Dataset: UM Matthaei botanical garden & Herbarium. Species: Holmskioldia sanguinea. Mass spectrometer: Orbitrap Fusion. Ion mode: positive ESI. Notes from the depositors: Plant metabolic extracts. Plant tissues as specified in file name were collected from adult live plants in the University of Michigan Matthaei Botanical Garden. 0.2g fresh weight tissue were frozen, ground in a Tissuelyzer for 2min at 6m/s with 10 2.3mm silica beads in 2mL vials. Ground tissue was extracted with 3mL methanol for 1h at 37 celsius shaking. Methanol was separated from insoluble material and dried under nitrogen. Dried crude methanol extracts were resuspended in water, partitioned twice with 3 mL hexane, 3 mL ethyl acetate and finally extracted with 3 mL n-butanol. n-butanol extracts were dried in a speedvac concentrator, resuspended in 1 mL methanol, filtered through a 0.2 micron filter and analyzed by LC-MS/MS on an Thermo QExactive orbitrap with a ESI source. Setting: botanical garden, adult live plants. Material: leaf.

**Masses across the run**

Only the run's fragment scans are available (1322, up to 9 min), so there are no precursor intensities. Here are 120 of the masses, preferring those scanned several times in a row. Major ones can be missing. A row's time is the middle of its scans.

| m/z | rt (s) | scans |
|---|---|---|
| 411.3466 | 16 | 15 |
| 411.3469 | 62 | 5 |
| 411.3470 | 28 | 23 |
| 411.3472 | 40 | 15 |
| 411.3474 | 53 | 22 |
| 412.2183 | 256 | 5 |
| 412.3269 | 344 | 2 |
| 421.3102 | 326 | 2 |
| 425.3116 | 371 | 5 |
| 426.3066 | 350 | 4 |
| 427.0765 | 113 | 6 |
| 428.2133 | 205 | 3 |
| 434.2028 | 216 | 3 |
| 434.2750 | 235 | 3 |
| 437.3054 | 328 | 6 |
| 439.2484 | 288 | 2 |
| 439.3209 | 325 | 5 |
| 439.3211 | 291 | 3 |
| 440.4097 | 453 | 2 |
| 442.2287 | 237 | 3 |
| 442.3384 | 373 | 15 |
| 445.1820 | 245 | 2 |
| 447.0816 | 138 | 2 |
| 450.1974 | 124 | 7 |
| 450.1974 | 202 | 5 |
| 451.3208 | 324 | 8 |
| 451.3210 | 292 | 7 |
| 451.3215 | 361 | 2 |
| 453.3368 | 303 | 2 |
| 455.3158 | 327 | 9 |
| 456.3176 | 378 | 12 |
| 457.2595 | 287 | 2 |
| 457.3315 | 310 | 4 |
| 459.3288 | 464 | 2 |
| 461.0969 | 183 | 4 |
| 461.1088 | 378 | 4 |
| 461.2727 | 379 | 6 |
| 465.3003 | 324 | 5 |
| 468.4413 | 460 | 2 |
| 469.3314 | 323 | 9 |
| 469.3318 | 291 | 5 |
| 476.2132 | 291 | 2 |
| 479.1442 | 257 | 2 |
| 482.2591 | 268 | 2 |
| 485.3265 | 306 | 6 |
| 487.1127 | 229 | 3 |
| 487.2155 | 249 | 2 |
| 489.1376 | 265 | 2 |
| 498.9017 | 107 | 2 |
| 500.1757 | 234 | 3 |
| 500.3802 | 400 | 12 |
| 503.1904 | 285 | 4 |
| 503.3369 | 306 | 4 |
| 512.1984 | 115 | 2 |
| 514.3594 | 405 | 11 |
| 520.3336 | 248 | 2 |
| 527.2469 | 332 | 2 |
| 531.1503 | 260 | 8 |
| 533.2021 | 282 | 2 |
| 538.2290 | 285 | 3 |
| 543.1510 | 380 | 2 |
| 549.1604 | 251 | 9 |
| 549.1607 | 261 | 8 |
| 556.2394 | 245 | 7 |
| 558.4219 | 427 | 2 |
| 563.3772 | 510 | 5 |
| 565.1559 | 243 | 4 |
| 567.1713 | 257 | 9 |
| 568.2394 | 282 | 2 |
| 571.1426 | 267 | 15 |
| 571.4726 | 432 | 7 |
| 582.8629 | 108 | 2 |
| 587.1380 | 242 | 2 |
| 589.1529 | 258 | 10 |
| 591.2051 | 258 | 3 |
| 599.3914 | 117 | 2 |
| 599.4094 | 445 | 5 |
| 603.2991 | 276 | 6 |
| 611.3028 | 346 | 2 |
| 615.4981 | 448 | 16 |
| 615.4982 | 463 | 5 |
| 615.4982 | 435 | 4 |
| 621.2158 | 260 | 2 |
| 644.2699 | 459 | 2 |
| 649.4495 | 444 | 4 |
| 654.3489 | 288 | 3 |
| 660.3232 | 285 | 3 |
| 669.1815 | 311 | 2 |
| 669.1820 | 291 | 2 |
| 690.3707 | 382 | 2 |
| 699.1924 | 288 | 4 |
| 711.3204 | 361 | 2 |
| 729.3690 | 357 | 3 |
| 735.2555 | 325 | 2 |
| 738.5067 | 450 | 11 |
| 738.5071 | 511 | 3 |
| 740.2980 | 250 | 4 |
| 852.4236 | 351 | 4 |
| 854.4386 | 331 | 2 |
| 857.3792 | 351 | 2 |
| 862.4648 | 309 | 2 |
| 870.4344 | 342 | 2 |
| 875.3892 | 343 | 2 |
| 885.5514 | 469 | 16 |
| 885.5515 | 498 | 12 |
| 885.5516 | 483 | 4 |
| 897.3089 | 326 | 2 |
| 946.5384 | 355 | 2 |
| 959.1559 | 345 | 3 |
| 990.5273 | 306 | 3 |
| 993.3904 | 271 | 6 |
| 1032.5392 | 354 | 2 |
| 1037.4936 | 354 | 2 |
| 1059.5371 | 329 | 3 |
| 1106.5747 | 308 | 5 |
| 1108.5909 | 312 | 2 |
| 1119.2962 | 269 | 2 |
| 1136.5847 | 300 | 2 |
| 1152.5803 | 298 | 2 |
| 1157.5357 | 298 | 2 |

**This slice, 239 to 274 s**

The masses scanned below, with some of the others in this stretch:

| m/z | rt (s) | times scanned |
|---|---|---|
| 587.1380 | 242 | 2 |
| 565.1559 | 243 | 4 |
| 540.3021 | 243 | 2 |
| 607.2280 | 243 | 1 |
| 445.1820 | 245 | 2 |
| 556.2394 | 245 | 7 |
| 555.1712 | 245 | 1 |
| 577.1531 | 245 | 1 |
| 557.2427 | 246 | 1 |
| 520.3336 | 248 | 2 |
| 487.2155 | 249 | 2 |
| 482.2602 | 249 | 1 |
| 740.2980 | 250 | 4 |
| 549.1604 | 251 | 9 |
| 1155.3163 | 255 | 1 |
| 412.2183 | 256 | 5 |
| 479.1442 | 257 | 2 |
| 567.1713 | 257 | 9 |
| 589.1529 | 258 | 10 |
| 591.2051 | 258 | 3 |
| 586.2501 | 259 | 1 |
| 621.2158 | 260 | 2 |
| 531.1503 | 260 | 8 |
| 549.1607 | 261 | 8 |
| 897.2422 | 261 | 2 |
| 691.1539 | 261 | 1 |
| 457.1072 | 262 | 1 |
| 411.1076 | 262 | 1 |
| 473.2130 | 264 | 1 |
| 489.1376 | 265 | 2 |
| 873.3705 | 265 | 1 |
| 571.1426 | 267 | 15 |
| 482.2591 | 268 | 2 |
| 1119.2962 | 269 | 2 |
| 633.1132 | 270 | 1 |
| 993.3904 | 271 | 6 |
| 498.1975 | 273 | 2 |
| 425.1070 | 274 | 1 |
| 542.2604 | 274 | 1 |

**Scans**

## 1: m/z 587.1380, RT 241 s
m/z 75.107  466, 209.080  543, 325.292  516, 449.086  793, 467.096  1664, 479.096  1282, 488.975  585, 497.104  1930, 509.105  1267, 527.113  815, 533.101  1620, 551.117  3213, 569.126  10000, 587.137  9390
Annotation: [M+Na]+ of C26H28O14; best candidate, uncertain: Schaftoside, O=c1cc(-c2ccc(O)cc2)oc2c(C3OCC(O)C(O)C3O)c(O)c(C3OC(CO)C(O)C(O)C3O)c(O)c12. Class: Flavonoids.
Chance of each structure for C26H28O14 [M+Na]+:
- Schaftoside, O=c1cc(-c2ccc(O)cc2)oc2c(C3OCC(O)C(O)C3O)c(O)c(C3OC(CO)C(O)C(O)C3O)c(O)c12 0.61
- Isoschaftoside, O=c1cc(-c2ccc(O)cc2)oc2c(C3OC(CO)C(O)C(O)C3O)c(O)c(C3OCC(O)C(O)C3O)c(O)c12 0.11
- COc1ccc(-c2cc(=O)c3c(O)c(C4OCC(O)C(O)C4O)c(O)c(C4OCC(O)C(O)C4O)c3o2)cc1O 0.03
- other 0.25

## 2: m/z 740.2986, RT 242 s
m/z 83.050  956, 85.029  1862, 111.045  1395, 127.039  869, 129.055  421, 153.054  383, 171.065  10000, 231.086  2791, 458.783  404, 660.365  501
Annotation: Ion C31H50NO19+, likely [M+NH4]+ of C31H46O19; structure open. Class: Organooxygen compounds.

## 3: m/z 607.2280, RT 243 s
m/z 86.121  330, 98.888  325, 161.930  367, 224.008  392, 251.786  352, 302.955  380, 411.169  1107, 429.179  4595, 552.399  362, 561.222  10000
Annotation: Best ion formula, uncertain: C28H38NaO13+. The selected precursor is its M+2 isotope peak.

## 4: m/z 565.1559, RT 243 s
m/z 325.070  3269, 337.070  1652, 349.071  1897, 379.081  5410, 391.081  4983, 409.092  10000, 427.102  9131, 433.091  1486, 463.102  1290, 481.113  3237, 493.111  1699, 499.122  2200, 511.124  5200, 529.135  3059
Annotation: Elutes with scan 1, and together they fit one molecule, C26H28O14, as [M+Na]+ there and [M+H]+ here. From this scan alone: Isoschaftoside, C26H28O14, [M+H]+, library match (level 2). SMILES c1(O)c(C2OCC(O)C(O)C2O)c(O)c2c(=O)cc(-c3ccc(O)cc3)oc2c1C1OC(CO)C(O)C(O)C1O Alternative with the same formula: Schaftoside (O=c1cc(-c2ccc(O)cc2)oc2c(C3OCC(O)C(O)C3O)c(O)c(C3OC(CO)C(O)C(O)C3O)c(O)c12). (Phenylpropanoids and polyketides > Flavonoids)

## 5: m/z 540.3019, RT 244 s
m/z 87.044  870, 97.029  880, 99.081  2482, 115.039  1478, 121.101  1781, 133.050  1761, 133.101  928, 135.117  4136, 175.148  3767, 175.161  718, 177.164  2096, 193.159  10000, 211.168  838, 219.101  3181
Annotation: Fragment formulas: 193.159 C13H21O+, 135.117 C10H15+. Ion C24H46NO12+, likely [M+NH4]+ of C24H42O12; structure open.

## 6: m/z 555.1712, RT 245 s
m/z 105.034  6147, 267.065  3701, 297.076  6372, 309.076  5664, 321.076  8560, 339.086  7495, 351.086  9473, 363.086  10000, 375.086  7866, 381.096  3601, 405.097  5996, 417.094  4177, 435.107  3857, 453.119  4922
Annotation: Ion C25H31O14+, likely [M+H]+ of C25H30O14; structure open.

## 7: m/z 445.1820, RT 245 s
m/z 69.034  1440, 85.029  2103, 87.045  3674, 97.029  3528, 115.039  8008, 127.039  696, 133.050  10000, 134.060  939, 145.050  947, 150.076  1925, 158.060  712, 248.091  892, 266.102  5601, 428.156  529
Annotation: Peaks explained: 266.102 C13H16NO5+, 133.050 C5H9O4+, 115.039 C5H7O3+, 87.045 C4H7O2+. Ion C19H29N2O10+, likely [M+NH4]+ of C19H25NO10; structure open.
Chance of each structure for C19H25NO10 [M+NH4]+:
- Vicianin, N#CC(OC1OC(COC2OCC(O)C(O)C2O)C(O)C(O)C1O)c1ccccc1 0.10
- other 0.90

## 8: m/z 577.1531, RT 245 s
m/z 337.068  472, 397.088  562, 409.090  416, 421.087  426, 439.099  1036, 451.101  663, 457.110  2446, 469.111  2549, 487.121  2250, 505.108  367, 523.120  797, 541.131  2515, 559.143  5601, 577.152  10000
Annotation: Appears at about the same time as scan 6, and together they fit one molecule, C25H30O14, as [M+H]+ there and [M+Na]+ here. [M+Na]+ of C25H30O14; best candidate, uncertain: O=C(c1ccccc1)c1c(O)c(C2OC(CO)C(O)C(O)C2O)c(O)c(C2OC(CO)C(O)C(O)C2O)c1O. Class: Organooxygen compounds.
Chance of each structure for C25H30O14 [M+Na]+:
- O=C(c1ccccc1)c1c(O)c(C2OC(CO)C(O)C(O)C2O)c(O)c(C2OC(CO)C(O)C(O)C2O)c1O 0.58
- other 0.42

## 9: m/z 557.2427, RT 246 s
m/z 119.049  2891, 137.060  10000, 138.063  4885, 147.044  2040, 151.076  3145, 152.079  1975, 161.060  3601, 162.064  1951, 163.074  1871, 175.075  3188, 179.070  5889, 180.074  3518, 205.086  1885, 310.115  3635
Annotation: Ion C26H38NO12+, likely [M+NH4]+ of C26H34O12; structure open. The selected precursor is its M+1 isotope peak.

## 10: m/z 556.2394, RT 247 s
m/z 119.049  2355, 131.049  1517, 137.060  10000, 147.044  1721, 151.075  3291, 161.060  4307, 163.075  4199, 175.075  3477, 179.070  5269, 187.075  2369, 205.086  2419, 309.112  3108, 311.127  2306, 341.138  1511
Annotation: [M+NH4]+ of C26H34O12; a weak lead is COc1cc(C(OC2OC(CO)C(O)C(O)C2O)C(CO)Oc2ccc(C=CCO)cc2OC)ccc1O or something close to it.

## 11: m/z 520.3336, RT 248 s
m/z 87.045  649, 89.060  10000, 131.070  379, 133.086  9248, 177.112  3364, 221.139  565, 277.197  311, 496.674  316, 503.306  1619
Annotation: [M+NH4]+, C22H46O12, O(CCOCCO)CCOCCOCCOCCOCCOCCOCCOCCOCCO, undecaethylene glycol [level 2]. Compound class: Organic oxygen compounds > Organooxygen compounds.

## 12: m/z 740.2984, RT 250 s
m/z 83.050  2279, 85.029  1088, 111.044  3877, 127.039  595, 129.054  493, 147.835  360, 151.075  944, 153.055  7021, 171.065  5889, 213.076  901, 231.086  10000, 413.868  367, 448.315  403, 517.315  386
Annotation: Ion C31H50NO19+, likely [M+NH4]+ of C31H46O19; structure open. Class: Organooxygen compounds.

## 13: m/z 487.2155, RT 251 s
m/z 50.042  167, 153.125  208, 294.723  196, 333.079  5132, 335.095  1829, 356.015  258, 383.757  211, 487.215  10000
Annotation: Best ion formula, uncertain: C21H36NaO11+. Class: Fatty Acyls.
Chance of each structure for C21H36O11 [M+Na]+:
- C=CC(C)(CCC=C(C)CO)OC1OC(COC2OCC(O)C(O)C2O)C(O)C(O)C1O 0.20
- C=CC(C)(CCC=C(C)CO)OC1OC(COC2OCC(O)(CO)C2O)C(O)C(O)C1O 0.11
- other 0.69

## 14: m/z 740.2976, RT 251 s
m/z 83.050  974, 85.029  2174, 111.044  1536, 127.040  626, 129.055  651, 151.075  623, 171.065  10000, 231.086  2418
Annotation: Peaks explained: 231.086 C10H15O6+, 171.065 C8H11O4+, 111.044 C6H7O2+, 85.029 C4H5O2+. Ion C31H50NO19+, likely [M+NH4]+ of C31H46O19; structure open. Class: Organooxygen compounds.

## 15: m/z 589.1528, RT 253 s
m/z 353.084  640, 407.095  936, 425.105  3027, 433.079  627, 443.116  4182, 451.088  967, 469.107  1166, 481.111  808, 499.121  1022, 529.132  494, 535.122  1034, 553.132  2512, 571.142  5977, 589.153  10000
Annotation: Ion C26H30NaO14+, likely [M+Na]+ of C26H30O14; structure open.
Chance of each structure for C26H30O14 [M+Na]+:
- O=C1CC(c2ccc(O)cc2)Oc2c1c(O)c(C1OCC(O)C(O)C1O)c(O)c2C1OC(CO)C(O)C(O)C1O 0.07
- O=C1c2c(O)c(C3OC(CO)C(O)C(O)C3O)c(O)c(C3OCC(O)C(O)C3O)c2OC(c2ccccc2)C1O 0.04
- O=C1CC(c2ccc(O)cc2)Oc2c1c(O)c(C1OC(CO)C(O)C(O)C1O)c(O)c2C1OCC(O)C(O)C1O 0.04
- other 0.85

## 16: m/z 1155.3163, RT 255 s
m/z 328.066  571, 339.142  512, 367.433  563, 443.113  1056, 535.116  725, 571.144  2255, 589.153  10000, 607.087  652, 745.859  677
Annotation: Comes out with scan 15, and together they fit one molecule, C26H30O14, as [M+Na]+ there and [2M+Na]+ here. So this ion is probably C52H60NaO28+.

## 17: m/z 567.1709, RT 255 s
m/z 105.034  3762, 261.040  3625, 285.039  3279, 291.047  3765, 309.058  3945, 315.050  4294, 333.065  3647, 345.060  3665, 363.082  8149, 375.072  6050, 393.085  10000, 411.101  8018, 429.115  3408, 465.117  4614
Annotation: Appears at about the same time as scan 15, and the two masses fit one molecule, C26H30O14, as [M+Na]+ there and [M+H]+ here. So this ion is probably C26H31O14+.

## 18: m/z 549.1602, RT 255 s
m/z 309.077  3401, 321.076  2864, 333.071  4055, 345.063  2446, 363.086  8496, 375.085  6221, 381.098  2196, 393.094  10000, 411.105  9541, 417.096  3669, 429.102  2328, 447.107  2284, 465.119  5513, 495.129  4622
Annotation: Ion formula C26H29O13+; adduct and structure open.

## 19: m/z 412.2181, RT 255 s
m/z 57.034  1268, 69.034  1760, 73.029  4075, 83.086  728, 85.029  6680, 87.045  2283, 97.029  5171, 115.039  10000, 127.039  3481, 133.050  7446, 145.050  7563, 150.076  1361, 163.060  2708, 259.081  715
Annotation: [M+NH4]+ of C17H30O10; a weak lead is CC(C)=CCCOC1OC(COC2OCC(O)(CO)C2O)C(O)C(O)C1O or something close to it. Class: Fatty Acyls.

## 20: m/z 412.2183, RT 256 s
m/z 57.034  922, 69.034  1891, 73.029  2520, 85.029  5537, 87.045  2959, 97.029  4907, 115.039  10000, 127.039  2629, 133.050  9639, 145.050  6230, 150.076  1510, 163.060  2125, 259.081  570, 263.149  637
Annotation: [M+NH4]+ of C17H30O10; a weak lead is CC(C)=CCCOC1OC(COC2OCC(O)(CO)C2O)C(O)C(O)C1O or something close to it. Class: Fatty Acyls.

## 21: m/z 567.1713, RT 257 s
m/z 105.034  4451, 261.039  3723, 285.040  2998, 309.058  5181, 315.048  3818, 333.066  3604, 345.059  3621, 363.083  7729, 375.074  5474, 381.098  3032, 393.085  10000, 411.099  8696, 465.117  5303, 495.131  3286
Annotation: Appears at about the same time as scan 15, and the two masses fit one molecule, C26H30O14, as [M+Na]+ there and [M+H]+ here. So this ion is probably C26H31O14+.

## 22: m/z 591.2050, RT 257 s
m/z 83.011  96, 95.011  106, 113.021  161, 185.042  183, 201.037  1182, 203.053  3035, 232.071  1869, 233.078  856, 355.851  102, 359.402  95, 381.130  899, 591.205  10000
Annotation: Ion C27H36NaO13+, likely [M+Na]+ of C27H36O13; structure open.
Chance of each structure for C27H36O13 [M+Na]+:
- Guaiacylglycerol beta-sinapyl ether 7-O-glucoside, COc1cc(C(OC2OC(CO)C(O)C(O)C2O)C(CO)Oc2c(OC)cc(C=CCO)cc2OC)ccc1O 0.46
- COc1cc(C=CCO)ccc1OC(CO)C(OC1OC(CO)C(O)C(O)C1O)c1cc(OC)c(O)c(OC)c1 0.13
- Citrusin B, COc1cc(C(O)C(CO)Oc2c(OC)cc(C=CCO)cc2OC)ccc1OC1OC(CO)C(O)C(O)C1O 0.06
- other 0.35

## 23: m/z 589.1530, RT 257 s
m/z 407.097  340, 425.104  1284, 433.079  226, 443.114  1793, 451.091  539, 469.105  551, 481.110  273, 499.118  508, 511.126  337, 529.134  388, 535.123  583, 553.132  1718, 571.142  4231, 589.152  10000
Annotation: Fragments: 571.142 C26H28NaO13+, 511.126 C26H23O11+, 481.110 C23H22NaO10+, 407.097 C17H20NaO10+. Ion C26H30NaO14+, likely [M+Na]+ of C26H30O14; structure open.
Chance of each structure for C26H30O14 [M+Na]+:
- O=C1CC(c2ccc(O)cc2)Oc2c1c(O)c(C1OCC(O)C(O)C1O)c(O)c2C1OC(CO)C(O)C(O)C1O 0.07
- O=C1c2c(O)c(C3OC(CO)C(O)C(O)C3O)c(O)c(C3OCC(O)C(O)C3O)c2OC(c2ccccc2)C1O 0.04
- O=C1CC(c2ccc(O)cc2)Oc2c1c(O)c(C1OC(CO)C(O)C(O)C1O)c(O)c2C1OCC(O)C(O)C1O 0.04
- other 0.85

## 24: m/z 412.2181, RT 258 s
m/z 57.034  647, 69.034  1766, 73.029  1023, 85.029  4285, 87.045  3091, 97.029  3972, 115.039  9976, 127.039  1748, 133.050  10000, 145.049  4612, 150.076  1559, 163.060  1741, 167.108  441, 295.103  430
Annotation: [M+NH4]+ of C17H30O10; a weak lead is CC(C)=CCCOC1OC(COC2OCC(O)(CO)C2O)C(O)C(O)C1O or something close to it. Class: Fatty Acyls.

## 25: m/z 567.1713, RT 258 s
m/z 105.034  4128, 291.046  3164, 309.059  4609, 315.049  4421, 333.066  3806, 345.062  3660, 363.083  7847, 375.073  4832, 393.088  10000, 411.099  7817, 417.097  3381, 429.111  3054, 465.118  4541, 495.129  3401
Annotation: Elutes with scan 15, and the two masses fit one molecule, C26H30O14, as [M+Na]+ there and [M+H]+ here. That would make the ion C26H31O14+.

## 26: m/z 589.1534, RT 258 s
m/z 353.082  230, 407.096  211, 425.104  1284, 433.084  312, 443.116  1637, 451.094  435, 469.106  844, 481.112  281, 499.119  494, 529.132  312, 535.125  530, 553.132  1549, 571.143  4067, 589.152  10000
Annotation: Ion formula C26H30NaO14+; adduct and structure open.

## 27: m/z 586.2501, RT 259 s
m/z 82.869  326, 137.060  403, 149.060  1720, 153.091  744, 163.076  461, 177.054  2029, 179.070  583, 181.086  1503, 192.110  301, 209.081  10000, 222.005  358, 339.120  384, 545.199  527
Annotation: Elutes with scan 22, and together they fit one molecule, C27H36O13, as [M+Na]+ there and [M+NH4]+ here. [M+NH4]+ of C27H36O13; a weak lead is Citrusin B, COc1cc(C(O)C(CO)Oc2c(OC)cc(C=CCO)cc2OC)ccc1OC1OC(CO)C(O)C(O)C1O or something close to it.
Chance of each structure for C27H36O13 [M+NH4]+:
- Citrusin B, COc1cc(C(O)C(CO)Oc2c(OC)cc(C=CCO)cc2OC)ccc1OC1OC(CO)C(O)C(O)C1O 0.30
- Guaiacylglycerol beta-sinapyl ether 7-O-glucoside, COc1cc(C(OC2OC(CO)C(O)C(O)C2O)C(CO)Oc2c(OC)cc(C=CCO)cc2OC)ccc1O 0.11
- COc1cc(C(O)C(CO)Oc2c(OC)cc(C=CCOC3OC(CO)C(O)C(O)C3O)cc2OC)ccc1O 0.03
- other 0.56

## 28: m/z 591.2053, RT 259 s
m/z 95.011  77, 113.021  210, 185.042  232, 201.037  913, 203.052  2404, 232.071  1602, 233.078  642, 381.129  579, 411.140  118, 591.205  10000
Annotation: Elutes with scan 27, and the two masses fit one molecule, C27H36O13, as [M+NH4]+ there and [M+Na]+ here. The ion is then C27H36NaO13+.

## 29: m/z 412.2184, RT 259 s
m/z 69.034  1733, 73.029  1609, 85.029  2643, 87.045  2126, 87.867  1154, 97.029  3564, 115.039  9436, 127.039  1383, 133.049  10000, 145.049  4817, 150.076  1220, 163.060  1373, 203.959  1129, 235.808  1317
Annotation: [M+NH4]+ of C17H30O10; a weak lead is CC(C)=CCCOC1OC(COC2OCC(O)(CO)C2O)C(O)C(O)C1O or something close to it. Class: Fatty Acyls.

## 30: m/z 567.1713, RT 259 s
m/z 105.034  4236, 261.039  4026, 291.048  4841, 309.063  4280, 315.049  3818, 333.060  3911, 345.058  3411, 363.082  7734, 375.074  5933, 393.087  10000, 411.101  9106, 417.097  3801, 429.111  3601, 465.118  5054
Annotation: Elutes with scan 15, and together they fit one molecule, C26H30O14, as [M+Na]+ there and [M+H]+ here. The ion is then C26H31O14+.

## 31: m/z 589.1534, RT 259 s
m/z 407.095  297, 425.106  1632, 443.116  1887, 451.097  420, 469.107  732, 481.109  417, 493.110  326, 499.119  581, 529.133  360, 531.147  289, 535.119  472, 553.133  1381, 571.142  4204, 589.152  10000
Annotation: Ion C26H30NaO14+, likely [M+Na]+ of C26H30O14; structure open.
Chance of each structure for C26H30O14 [M+Na]+:
- O=C1CC(c2ccc(O)cc2)Oc2c1c(O)c(C1OCC(O)C(O)C1O)c(O)c2C1OC(CO)C(O)C(O)C1O 0.07
- O=C1c2c(O)c(C3OC(CO)C(O)C(O)C3O)c(O)c(C3OCC(O)C(O)C3O)c2OC(c2ccccc2)C1O 0.04
- O=C1CC(c2ccc(O)cc2)Oc2c1c(O)c(C1OC(CO)C(O)C(O)C1O)c(O)c2C1OCC(O)C(O)C1O 0.04
- other 0.85

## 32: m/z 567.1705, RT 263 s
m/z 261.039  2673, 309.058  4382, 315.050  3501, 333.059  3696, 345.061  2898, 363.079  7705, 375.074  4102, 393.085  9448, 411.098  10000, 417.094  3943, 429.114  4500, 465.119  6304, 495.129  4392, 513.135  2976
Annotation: Appears at about the same time as scan 15, and the two masses fit one molecule, C26H30O14, as [M+Na]+ there and [M+H]+ here. Without that clue: Best ion formula, uncertain: C24H32NaO14+. This scan alone may not settle the call.

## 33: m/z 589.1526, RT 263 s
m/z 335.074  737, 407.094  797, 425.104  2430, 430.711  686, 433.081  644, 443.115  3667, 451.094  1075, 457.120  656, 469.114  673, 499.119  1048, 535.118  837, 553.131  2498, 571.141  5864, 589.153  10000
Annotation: Ion formula C26H30NaO14+; adduct and structure open. This scan alone may not settle the call.

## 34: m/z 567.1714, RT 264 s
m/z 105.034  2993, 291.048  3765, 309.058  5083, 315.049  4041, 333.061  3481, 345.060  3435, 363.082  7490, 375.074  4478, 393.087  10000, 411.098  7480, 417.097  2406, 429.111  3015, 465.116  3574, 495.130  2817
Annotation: Elutes with scan 15, and together they fit one molecule, C26H30O14, as [M+Na]+ there and [M+H]+ here. So this ion is probably C26H31O14+.

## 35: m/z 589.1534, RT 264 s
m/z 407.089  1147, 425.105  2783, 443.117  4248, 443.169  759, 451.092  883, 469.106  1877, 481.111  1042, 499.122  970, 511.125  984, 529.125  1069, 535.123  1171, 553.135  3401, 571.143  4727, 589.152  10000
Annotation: Ion C26H30NaO14+, likely [M+Na]+ of C26H30O14; structure open.
Chance of each structure for C26H30O14 [M+Na]+:
- O=C1CC(c2ccc(O)cc2)Oc2c1c(O)c(C1OCC(O)C(O)C1O)c(O)c2C1OC(CO)C(O)C(O)C1O 0.07
- O=C1c2c(O)c(C3OC(CO)C(O)C(O)C3O)c(O)c(C3OCC(O)C(O)C3O)c2OC(c2ccccc2)C1O 0.04
- O=C1CC(c2ccc(O)cc2)Oc2c1c(O)c(C1OC(CO)C(O)C(O)C1O)c(O)c2C1OCC(O)C(O)C1O 0.04
- other 0.85

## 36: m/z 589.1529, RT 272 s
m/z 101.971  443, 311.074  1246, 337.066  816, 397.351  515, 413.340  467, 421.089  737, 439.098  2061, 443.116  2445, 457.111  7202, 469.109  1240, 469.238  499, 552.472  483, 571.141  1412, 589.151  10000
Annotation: Ion formula C26H30NaO14+; adduct and structure open.

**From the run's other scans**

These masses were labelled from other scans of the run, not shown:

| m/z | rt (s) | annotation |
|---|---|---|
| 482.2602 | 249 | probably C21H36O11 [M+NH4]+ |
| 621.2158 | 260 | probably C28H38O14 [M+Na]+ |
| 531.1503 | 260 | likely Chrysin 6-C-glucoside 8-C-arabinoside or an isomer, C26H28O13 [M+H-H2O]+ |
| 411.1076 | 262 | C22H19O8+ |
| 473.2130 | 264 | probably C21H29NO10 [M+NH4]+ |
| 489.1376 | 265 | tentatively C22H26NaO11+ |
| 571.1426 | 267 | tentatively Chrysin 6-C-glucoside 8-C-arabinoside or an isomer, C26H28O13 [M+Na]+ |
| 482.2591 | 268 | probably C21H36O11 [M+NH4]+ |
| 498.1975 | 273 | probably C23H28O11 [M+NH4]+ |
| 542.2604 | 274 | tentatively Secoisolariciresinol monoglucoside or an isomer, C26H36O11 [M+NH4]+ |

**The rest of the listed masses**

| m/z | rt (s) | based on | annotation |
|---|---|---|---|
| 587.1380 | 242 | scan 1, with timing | tentatively Schaftoside, C26H28O14 [M+Na]+, though it may just be [M+Na]+ of the molecule that gives 565.1559 (putatively Isoschaftoside or an isomer) |
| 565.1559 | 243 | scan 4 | putatively Isoschaftoside or an isomer, C26H28O14 [M+H]+ |
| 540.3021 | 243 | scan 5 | probably C24H42O12 [M+NH4]+ |
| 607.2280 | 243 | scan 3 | perhaps an isotope peak of C28H38NaO13+ |
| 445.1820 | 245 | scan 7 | probably C19H25NO10 [M+NH4]+ |
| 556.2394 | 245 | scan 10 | tentatively COc1cc(C(OC2OC(CO)C(O)C(O)C2O)C(CO)Oc2ccc(C=CCO)cc2OC)ccc1O or an isomer, C26H34O12 [M+NH4]+ |
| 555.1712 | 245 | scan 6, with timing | probably [M+H]+ of the molecule that gives 577.1531 (C25H30O14) |
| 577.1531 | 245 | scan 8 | tentatively O=C(c1ccccc1)c1c(O)c(C2OC(CO)C(O)C(O)C2O)c(O)c(C2OC(CO)C(O)C(O)C2O)c1O, C25H30O14 [M+Na]+ |
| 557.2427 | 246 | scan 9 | perhaps an isotope peak of C26H38NO12+ |
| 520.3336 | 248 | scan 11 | putatively undecaethylene glycol, C22H46O12 [M+NH4]+, usually a lab contaminant |
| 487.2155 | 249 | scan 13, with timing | probably [M+Na]+ of the molecule that gives 482.2602 (C21H36O11) |
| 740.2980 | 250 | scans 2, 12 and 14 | probably C31H46O19 [M+NH4]+ |
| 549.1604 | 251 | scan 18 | probably C26H29O13+ |
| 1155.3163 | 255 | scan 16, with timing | probably [2M+Na]+ of the molecule that gives 589.1529 (C26H30O14) |
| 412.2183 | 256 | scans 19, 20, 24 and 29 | tentatively CC(C)=CCCOC1OC(COC2OCC(O)(CO)C2O)C(O)C(O)C1O or an isomer, C17H30O10 [M+NH4]+ |
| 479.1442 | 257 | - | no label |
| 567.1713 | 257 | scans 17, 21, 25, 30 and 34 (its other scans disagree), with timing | probably [M+H]+ of the molecule that gives 589.1529 (C26H30O14) |
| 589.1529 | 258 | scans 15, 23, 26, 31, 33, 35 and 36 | probably C26H30O14 [M+Na]+ |
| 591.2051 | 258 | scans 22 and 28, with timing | probably [M+Na]+ of the molecule that gives 586.2501 (tentatively Citrusin B or an isomer) |
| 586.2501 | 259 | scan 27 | tentatively Citrusin B or an isomer, C27H36O13 [M+NH4]+ |
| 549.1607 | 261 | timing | probably [M+H]+ of the molecule that gives 531.1503 (likely Chrysin 6-C-glucoside 8-C-arabinoside or an isomer) |
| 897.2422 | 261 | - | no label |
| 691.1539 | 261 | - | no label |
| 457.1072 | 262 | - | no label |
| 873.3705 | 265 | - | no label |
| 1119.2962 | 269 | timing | probably [2M+Na]+ of the molecule that gives 571.1426 (tentatively Chrysin 6-C-glucoside 8-C-arabinoside or an isomer) |
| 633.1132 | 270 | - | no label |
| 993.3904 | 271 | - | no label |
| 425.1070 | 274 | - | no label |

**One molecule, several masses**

- At 245 s, 2 masses probably come from one molecule, tentatively O=C(c1ccccc1)c1c(O)c(C2OC(CO)C(O)C(O)C2O)c(O)c(C2OC(CO)C(O)C(O)C2O)c1O (C25H30O14): 577.1531 [M+Na]+ and 555.1712 [M+H]+.
- At 249 s, 2 masses probably come from one molecule, C21H36O11: 482.2602 [M+NH4]+ and 487.2155 [M+Na]+.
- At 258 s, 3 masses probably come from one molecule, C26H30O14: 589.1529 [M+Na]+, 567.1713 [M+H]+ and 1155.3163 [2M+Na]+.
- At 259 s, 2 masses probably come from one molecule, tentatively Citrusin B or an isomer (C27H36O13): 586.2501 [M+NH4]+ and 591.2051 [M+Na]+.
- At 260 s, 2 masses probably come from one molecule, likely Chrysin 6-C-glucoside 8-C-arabinoside or an isomer (C26H28O13): 531.1503 [M+H-H2O]+ and 549.1607 [M+H]+.
- At 267 s, 2 masses probably come from one molecule, tentatively Chrysin 6-C-glucoside 8-C-arabinoside or an isomer (C26H28O13): 571.1426 [M+Na]+ and 1119.2962 [2M+Na]+.